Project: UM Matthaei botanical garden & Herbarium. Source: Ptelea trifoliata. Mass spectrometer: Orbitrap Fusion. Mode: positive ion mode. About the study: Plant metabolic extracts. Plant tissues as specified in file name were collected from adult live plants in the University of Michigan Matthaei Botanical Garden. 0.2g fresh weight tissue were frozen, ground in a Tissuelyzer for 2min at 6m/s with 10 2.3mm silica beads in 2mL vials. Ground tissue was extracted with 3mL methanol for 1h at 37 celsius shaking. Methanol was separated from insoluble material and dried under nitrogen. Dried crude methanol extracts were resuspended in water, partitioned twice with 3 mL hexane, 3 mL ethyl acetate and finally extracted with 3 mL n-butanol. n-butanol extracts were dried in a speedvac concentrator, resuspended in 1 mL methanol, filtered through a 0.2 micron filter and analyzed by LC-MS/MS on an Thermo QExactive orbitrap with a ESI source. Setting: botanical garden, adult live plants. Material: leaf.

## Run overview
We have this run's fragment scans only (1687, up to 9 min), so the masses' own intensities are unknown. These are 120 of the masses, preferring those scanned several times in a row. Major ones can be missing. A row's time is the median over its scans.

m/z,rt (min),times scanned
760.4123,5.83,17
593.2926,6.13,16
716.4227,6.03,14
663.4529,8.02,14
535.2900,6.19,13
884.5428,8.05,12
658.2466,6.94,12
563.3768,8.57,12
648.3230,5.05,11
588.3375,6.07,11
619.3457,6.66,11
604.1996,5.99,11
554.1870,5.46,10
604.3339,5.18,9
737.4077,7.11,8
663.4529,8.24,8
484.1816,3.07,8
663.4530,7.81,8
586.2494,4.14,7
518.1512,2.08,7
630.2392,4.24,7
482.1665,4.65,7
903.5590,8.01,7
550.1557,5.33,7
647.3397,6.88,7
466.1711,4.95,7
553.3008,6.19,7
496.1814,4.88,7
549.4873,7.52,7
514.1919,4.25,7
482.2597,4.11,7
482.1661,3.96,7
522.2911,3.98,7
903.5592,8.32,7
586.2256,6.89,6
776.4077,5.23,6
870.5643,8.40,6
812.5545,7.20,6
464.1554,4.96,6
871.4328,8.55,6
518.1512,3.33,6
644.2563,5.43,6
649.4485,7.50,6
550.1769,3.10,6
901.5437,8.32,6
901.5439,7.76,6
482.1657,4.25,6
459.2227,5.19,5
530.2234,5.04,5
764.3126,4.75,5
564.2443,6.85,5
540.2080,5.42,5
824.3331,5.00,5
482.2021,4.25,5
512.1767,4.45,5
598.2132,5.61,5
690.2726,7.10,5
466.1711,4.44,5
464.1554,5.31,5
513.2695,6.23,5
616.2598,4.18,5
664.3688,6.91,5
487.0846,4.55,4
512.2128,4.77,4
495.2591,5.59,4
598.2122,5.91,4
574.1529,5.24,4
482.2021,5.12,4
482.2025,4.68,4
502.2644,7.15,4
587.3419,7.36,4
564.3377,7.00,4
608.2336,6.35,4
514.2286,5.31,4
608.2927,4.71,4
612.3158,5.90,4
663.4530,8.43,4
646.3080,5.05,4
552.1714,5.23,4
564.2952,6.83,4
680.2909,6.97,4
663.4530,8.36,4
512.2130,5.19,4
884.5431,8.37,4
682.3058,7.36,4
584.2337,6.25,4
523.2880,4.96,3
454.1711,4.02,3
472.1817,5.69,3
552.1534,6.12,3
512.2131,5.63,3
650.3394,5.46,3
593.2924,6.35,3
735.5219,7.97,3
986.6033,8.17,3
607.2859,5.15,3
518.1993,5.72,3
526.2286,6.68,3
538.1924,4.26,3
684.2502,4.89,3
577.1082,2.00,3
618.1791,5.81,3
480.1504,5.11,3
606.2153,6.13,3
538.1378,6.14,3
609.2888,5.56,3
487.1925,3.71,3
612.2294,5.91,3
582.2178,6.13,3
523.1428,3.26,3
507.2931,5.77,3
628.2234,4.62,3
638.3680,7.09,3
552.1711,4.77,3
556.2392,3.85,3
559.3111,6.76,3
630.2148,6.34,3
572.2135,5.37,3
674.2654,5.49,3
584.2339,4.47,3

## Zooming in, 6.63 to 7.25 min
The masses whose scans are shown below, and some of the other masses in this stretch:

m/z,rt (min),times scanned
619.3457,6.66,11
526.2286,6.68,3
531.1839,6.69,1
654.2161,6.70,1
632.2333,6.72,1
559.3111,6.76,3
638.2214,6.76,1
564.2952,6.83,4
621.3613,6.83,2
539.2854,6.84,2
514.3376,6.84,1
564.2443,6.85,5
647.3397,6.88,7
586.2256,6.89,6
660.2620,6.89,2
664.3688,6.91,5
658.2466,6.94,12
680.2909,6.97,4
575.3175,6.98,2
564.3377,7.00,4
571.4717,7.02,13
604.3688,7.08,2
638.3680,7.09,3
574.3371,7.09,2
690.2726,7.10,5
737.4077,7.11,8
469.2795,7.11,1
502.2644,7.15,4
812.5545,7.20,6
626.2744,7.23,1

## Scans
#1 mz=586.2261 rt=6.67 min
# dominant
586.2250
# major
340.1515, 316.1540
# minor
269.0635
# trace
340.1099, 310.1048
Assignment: Best ion formula, uncertain: C28H37NNaO11+. Another ion of the same compound would help confirm this. (p = 0.85).
Peak assignments: 269.0635 C10H14NaO7+; 310.1048 C16H17NNaO4+; 316.1540 C18H22NO4+; 340.1515 C18H23NNaO4+; 586.2250 C28H37NNaO11+ precursor

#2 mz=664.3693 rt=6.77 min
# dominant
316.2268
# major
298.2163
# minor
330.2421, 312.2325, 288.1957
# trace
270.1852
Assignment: Candidate ion formulas, none certain: C35H54NO11+, score 0.63. Under C35H54NO11+: fragments: 330.2421 C21H32NO2+, 316.2268 C20H30NO2+, 312.2325 C21H30NO+, 298.2163 C20H28NO+, 288.1957 C18H26NO2+, 270.1852 C18H24NO+. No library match.

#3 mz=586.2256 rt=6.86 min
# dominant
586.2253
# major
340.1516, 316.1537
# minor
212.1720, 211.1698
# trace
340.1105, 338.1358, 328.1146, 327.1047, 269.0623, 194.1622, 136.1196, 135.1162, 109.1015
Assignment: Best ion formula, uncertain: C28H37NNaO11+. Another ion of the same compound would help confirm this. (p = 0.85).
Peak assignments: 109.1015 C8H13+; 135.1162 C10H15+; 211.1698 C13H23O2+; 269.0623 C10H14NaO7+; 327.1047 C13H20NaO8+; 328.1146 C16H19NNaO5+; 338.1358 C18H21NNaO4+; 340.1516 C18H23NNaO4+; 586.2253 C28H37NNaO11+ precursor

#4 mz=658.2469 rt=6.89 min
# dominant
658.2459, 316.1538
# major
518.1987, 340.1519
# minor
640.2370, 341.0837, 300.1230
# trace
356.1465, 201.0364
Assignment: Losses from the precursor: H2O to 640.2370. Candidate ion formulas, none certain: C31H41NNaO13+, score 0.51. The first would be C31H41NO13 as [M+Na]+. Under C31H41NNaO13+: peaks explained: 640.2370 C31H39NNaO12+, 518.1987 C24H33NNaO10+, 356.1465 C18H23NNaO5+, 341.0837 C13H18NaO9+, 340.1519 C18H23NNaO4+, 300.1230 C17H18NO4+, 201.0364 C6H10NaO6+. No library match.

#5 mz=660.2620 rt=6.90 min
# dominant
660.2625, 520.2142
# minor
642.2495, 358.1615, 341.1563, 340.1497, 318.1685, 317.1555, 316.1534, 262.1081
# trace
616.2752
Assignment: Best ion formula, uncertain: C31H43NNaO13+. (p = 0.69).
Peak assignments: 262.1081 C14H16NO4+; 318.1685 C16H25NNaO4+; 341.1563 C15H26NaO7+; 358.1615 C18H25NNaO5+; 520.2142 C24H35NNaO10+ (loss of C7H8O3); 616.2752 C30H43NNaO11+ (loss of CO2); 642.2495 C31H41NNaO12+ (loss of H2O); 660.2625 C31H43NNaO13+ precursor

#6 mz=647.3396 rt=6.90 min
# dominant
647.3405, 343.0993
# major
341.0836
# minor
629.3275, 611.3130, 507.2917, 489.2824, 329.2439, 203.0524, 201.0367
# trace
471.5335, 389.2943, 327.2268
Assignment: Likely formula C33H52O11 ([M+Na]+, ion C33H52NaO11+). (p = 0.77).
Peak assignments: 201.0367 C6H10NaO6+; 203.0524 C6H12NaO6+; 329.2439 C20H34NaO2+; 341.0836 C13H18NaO9+; 343.0993 C13H20NaO9+; 489.2824 C26H42NaO7+ (loss of C7H10O4); 507.2917 C26H44NaO8+ (loss of C7H8O3); 629.3275 C33H50NaO10+ (loss of H2O); 647.3405 C33H52NaO11+ precursor

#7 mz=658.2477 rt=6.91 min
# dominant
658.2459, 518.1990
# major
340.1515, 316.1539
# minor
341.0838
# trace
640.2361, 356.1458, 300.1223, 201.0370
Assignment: Candidate ion formulas, none certain: C31H41NNaO13+, score 0.30. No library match.

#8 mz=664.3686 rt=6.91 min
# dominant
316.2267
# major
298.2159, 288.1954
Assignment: Candidate ion formulas, none certain: C35H54NO11+, score 0.51. Under C35H54NO11+: peaks explained: 316.2267 C20H30NO2+, 298.2159 C20H28NO+, 288.1954 C18H26NO2+. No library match.

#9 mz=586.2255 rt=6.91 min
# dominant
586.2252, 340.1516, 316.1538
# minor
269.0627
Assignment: Best ion formula, uncertain: C28H37NNaO11+. Another ion of the same compound would help confirm this. (p = 0.85).
Peak assignments: 269.0627 C10H14NaO7+; 340.1516 C18H23NNaO4+; 586.2252 C28H37NNaO11+ precursor

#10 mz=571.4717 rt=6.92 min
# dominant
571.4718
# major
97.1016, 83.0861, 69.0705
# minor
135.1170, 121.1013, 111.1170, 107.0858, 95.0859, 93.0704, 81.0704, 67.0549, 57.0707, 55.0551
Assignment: Best ion formula, uncertain: C37H63O4+.
Peak assignments: 55.0551 C4H7+; 57.0707 C4H9+; 67.0549 C5H7+; 69.0705 C5H9+; 81.0704 C6H9+; 83.0861 C6H11+; 93.0704 C7H9+; 95.0859 C7H11+; 97.1016 C7H13+; 107.0858 C8H11+; 111.1170 C8H15+; 121.1013 C9H13+; 135.1170 C10H15+; 571.4718 C37H63O4+ precursor

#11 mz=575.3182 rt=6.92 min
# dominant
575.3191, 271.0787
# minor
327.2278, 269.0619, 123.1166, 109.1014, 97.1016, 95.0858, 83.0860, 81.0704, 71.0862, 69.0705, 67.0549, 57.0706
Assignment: Small ions: 123.1166 C9H15+, 109.1014 C8H13+, 97.1016 C7H13+, 95.0858 C7H11+, 83.0860 C6H11+, 81.0704 C6H9+, 71.0862 C5H11+, 69.0705 C5H9+, 67.0549 C5H7+, 57.0706 C4H9+. No confident formula. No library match.

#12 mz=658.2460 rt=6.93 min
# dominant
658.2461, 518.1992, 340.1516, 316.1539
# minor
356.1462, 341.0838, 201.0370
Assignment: Candidate ion formulas, none certain: C31H41NNaO13+, score 0.27. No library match.

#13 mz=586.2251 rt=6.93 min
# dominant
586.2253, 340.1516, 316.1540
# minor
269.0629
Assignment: Best ion formula, uncertain: C28H37NNaO11+. Another ion of the same compound would help confirm this. (p = 0.85).
Peak assignments: 269.0629 C10H14NaO7+; 316.1540 C18H22NO4+; 340.1516 C18H23NNaO4+; 586.2253 C28H37NNaO11+ precursor

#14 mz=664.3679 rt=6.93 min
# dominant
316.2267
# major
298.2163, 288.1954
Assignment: Best ion formula, uncertain: C33H55NNaO11+. Another ion of the same compound would help confirm this. (p = 0.61).
Peak assignments: 288.1954 C18H26NO2+; 298.2163 C20H28NO+; 316.2267 C20H30NO2+

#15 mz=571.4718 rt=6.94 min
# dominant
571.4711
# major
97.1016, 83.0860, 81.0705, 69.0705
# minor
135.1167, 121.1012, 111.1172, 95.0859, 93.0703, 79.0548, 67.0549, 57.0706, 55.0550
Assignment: Best ion formula, uncertain: C37H63O4+.
Peak assignments: 55.0550 C4H7+; 57.0706 C4H9+; 67.0549 C5H7+; 69.0705 C5H9+; 79.0548 C6H7+; 81.0705 C6H9+; 83.0860 C6H11+; 93.0703 C7H9+; 95.0859 C7H11+; 97.1016 C7H13+; 111.1172 C8H15+; 121.1012 C9H13+; 135.1167 C10H15+; 571.4711 C37H63O4+ precursor

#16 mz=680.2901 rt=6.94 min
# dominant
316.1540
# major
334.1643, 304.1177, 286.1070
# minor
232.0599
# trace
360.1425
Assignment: Best ion formula, uncertain: C33H46NO14+. (p = 0.80).
Peak assignments: 232.0599 C12H10NO4+; 286.1070 C16H16NO4+; 304.1177 C16H18NO5+; 316.1540 C18H22NO4+; 334.1643 C18H24NO5+

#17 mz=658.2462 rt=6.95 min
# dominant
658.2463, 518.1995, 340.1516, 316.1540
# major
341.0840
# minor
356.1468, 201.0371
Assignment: Candidate ion formulas, none certain: C31H41NNaO13+, score 0.35. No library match.

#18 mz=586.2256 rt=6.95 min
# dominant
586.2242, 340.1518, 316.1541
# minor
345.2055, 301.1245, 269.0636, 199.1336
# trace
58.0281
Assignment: Best ion formula, uncertain: C28H37NNaO11+. Another ion of the same compound would help confirm this. (p = 0.85).
Peak assignments: 58.0281 C2H4NO+; 199.1336 C11H19O3+; 269.0636 C10H14NaO7+; 301.1245 C12H22NaO7+; 316.1541 C18H22NO4+; 340.1518 C18H23NNaO4+; 586.2242 C28H37NNaO11+ precursor

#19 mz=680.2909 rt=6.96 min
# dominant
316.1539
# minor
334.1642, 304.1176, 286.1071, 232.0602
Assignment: Best ion formula, uncertain: C33H46NO14+. (p = 0.80).
Peak assignments: 232.0602 C12H10NO4+; 286.1071 C16H16NO4+; 304.1176 C16H18NO5+; 316.1539 C18H22NO4+; 334.1642 C18H24NO5+

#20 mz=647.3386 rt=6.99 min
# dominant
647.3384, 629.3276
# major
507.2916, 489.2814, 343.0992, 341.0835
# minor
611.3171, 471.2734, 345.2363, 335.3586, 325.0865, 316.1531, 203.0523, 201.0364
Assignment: Likely formula C33H52O11 ([M+Na]+, ion C33H52NaO11+). (p = 0.75).
Peak assignments: 201.0364 C6H10NaO6+; 203.0523 C6H12NaO6+; 325.0865 C22H13O3+; 341.0835 C13H18NaO9+; 343.0992 C13H20NaO9+; 489.2814 C26H42NaO7+ (loss of C7H10O4); 507.2916 C26H44NaO8+ (loss of C7H8O3); 629.3276 C33H50NaO10+ (loss of H2O); 647.3384 C33H52NaO11+ precursor

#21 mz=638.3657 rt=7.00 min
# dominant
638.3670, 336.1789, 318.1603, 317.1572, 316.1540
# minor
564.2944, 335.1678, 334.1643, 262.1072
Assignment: Candidate ion formulas, none certain: C35H53NNaO8+, score 0.13. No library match.

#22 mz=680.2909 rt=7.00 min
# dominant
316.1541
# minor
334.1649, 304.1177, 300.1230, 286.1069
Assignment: Best ion formula, uncertain: C33H46NO14+. (p = 0.80).
Peak assignments: 286.1069 C16H16NO4+; 300.1230 C17H18NO4+; 304.1177 C16H18NO5+; 316.1541 C18H22NO4+; 334.1649 C18H24NO5+

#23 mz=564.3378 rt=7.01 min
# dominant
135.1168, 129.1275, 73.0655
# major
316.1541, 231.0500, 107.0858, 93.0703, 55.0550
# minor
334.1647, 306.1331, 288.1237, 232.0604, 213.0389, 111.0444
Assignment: Best ion formula, uncertain: C27H50NO11+. (p = 0.51).
Peak assignments: 55.0550 C4H7+; 73.0655 C4H9O+; 93.0703 C7H9+; 107.0858 C8H11+; 111.0444 C6H7O2+; 129.1275 C8H17O+; 135.1168 C10H15+; 213.0389 C9H9O6+; 231.0500 C9H11O7+; 232.0604 C12H10NO4+; 288.1237 C16H18NO4+; 306.1331 C16H20NO5+

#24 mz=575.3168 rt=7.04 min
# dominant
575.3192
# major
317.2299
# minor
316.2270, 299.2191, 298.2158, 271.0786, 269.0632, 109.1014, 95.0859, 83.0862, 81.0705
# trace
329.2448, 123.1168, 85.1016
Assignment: Small ions: 123.1168 C9H15+, 109.1014 C8H13+, 95.0859 C7H11+, 85.1016 C6H13+, 83.0862 C6H11+, 81.0705 C6H9+. No confident formula. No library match.

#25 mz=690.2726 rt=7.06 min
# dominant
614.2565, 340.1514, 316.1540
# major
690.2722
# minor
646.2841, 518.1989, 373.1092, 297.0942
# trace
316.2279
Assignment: Candidate ion formulas, none certain: C32H45NNaO14+, score 0.48. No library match.

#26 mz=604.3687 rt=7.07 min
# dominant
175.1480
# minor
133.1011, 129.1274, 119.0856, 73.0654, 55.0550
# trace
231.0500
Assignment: Likely formula C30H50O11 ([M+NH4]+, ion C30H54NO11+). (p = 0.71).
Peak assignments: 55.0550 C4H7+; 73.0654 C4H9O+; 119.0856 C9H11+; 129.1274 C8H17O+; 133.1011 C10H13+; 175.1480 C13H19+; 231.0500 C9H11O7+

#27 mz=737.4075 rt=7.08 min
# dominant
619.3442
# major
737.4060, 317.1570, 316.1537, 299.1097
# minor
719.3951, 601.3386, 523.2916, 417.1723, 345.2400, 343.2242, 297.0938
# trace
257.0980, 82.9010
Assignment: No confident formula. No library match.

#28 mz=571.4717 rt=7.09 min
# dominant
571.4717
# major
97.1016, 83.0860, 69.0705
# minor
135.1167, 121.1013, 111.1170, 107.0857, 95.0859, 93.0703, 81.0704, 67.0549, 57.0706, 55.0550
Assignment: Best ion formula, uncertain: C37H63O4+.
Peak assignments: 55.0550 C4H7+; 57.0706 C4H9+; 67.0549 C5H7+; 69.0705 C5H9+; 81.0704 C6H9+; 83.0860 C6H11+; 93.0703 C7H9+; 95.0859 C7H11+; 97.1016 C7H13+; 107.0857 C8H11+; 111.1170 C8H15+; 121.1013 C9H13+; 135.1167 C10H15+; 571.4717 C37H63O4+ precursor

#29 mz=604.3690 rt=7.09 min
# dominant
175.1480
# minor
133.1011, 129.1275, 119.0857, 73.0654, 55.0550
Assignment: Likely formula C30H50O11 ([M+NH4]+, ion C30H54NO11+). (p = 0.70).
Peak assignments: 55.0550 C4H7+; 73.0654 C4H9O+; 119.0857 C9H11+; 129.1275 C8H17O+; 133.1011 C10H13+; 175.1480 C13H19+

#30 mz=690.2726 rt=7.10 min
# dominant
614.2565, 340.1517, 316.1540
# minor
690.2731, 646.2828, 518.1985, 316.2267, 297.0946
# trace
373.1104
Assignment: Candidate ion formulas, none certain: C32H45NNaO14+, score 0.46. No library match.

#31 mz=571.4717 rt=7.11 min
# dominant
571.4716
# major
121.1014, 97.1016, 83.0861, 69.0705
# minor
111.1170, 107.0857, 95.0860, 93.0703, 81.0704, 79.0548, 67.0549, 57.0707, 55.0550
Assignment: Best ion formula, uncertain: C37H63O4+.
Peak assignments: 55.0550 C4H7+; 57.0707 C4H9+; 67.0549 C5H7+; 69.0705 C5H9+; 79.0548 C6H7+; 81.0704 C6H9+; 83.0861 C6H11+; 93.0703 C7H9+; 95.0860 C7H11+; 97.1016 C7H13+; 107.0857 C8H11+; 111.1170 C8H15+; 121.1014 C9H13+; 571.4716 C37H63O4+ precursor

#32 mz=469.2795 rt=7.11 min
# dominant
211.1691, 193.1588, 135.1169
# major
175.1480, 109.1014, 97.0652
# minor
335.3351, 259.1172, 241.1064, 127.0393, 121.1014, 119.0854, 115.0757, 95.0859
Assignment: Candidate ion formulas, none certain: C25H41O8+, score 0.74. Under C25H41O8+: fragments: 259.1172 C12H19O6+, 241.1064 C12H17O5+, 211.1691 C13H23O2+, 193.1588 C13H21O+, 175.1480 C13H19+, 135.1169 C10H15+, 127.0393 C6H7O3+, 121.1014 C9H13+, 119.0854 C9H11+, 115.0757 C6H11O2+, 109.1014 C8H13+, 97.0652 C6H9O+, 95.0859 C7H11+. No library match.

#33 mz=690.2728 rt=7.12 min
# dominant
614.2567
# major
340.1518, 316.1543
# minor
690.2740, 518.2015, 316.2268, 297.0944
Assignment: Candidate ion formulas, none certain: C32H45NNaO14+, score 0.51. The first would be C32H45NO14 as [M+Na]+. Under C32H45NNaO14+: fragment formulas: 614.2567 C30H41NNaO11+, 340.1518 C18H23NNaO4+, 316.2268 C20H30NO2+, 316.1543 C18H22NO4+, 297.0944 C12H18NaO7+. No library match.

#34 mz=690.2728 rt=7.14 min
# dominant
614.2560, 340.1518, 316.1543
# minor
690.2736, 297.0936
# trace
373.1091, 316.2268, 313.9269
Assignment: Candidate ion formulas, none certain: C32H45NNaO14+, score 0.32. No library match.

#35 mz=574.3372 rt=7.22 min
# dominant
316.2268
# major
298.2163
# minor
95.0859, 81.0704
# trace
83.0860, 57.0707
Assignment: Best ion formula, uncertain: C32H48NO8+. (p = 0.52).
Peak assignments: 57.0707 C4H9+; 81.0704 C6H9+; 83.0860 C6H11+; 95.0859 C7H11+; 298.2163 C20H28NO+; 316.2268 C20H30NO2+

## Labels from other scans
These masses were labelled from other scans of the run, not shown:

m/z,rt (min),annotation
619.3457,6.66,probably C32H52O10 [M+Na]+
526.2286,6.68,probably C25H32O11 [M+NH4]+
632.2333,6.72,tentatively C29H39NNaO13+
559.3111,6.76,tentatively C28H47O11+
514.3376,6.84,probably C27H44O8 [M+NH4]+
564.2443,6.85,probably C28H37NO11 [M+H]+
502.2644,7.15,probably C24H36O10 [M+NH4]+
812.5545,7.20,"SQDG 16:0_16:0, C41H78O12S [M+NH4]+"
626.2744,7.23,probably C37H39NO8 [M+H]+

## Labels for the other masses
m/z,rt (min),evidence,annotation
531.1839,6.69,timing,probably [M+Na]+ of the molecule that gives 526.2286 (C25H32O11)
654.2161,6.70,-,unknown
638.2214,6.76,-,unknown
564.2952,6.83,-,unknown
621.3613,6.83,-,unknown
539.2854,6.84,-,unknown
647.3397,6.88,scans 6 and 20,probably C33H52O11 [M+Na]+
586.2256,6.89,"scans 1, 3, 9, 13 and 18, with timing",probably [M+Na]+ of the molecule that gives 564.2443 (C28H37NO11)
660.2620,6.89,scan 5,tentatively C31H43NNaO13+
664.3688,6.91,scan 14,tentatively C33H55NNaO11+
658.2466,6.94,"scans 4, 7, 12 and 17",unknown
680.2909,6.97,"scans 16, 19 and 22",tentatively C33H46NO14+
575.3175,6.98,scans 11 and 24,unknown
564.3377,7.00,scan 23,tentatively C27H50NO11+
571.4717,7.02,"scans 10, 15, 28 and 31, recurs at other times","tentatively C37H63O4+ (perhaps background, or a peak's tail)"
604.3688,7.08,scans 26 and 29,probably C30H50O11 [M+NH4]+
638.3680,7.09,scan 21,unknown
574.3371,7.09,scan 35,tentatively C32H48NO8+
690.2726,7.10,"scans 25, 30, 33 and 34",unknown
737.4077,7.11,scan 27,unknown
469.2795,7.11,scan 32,unknown

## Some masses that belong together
- At 6.68 min, 2 masses probably come from one molecule, C25H32O11: 526.2286 [M+NH4]+ and 531.1839 [M+Na]+.
- At 6.85 min, 2 masses probably come from one molecule, C28H37NO11: 564.2443 [M+H]+ and 586.2256 [M+Na]+.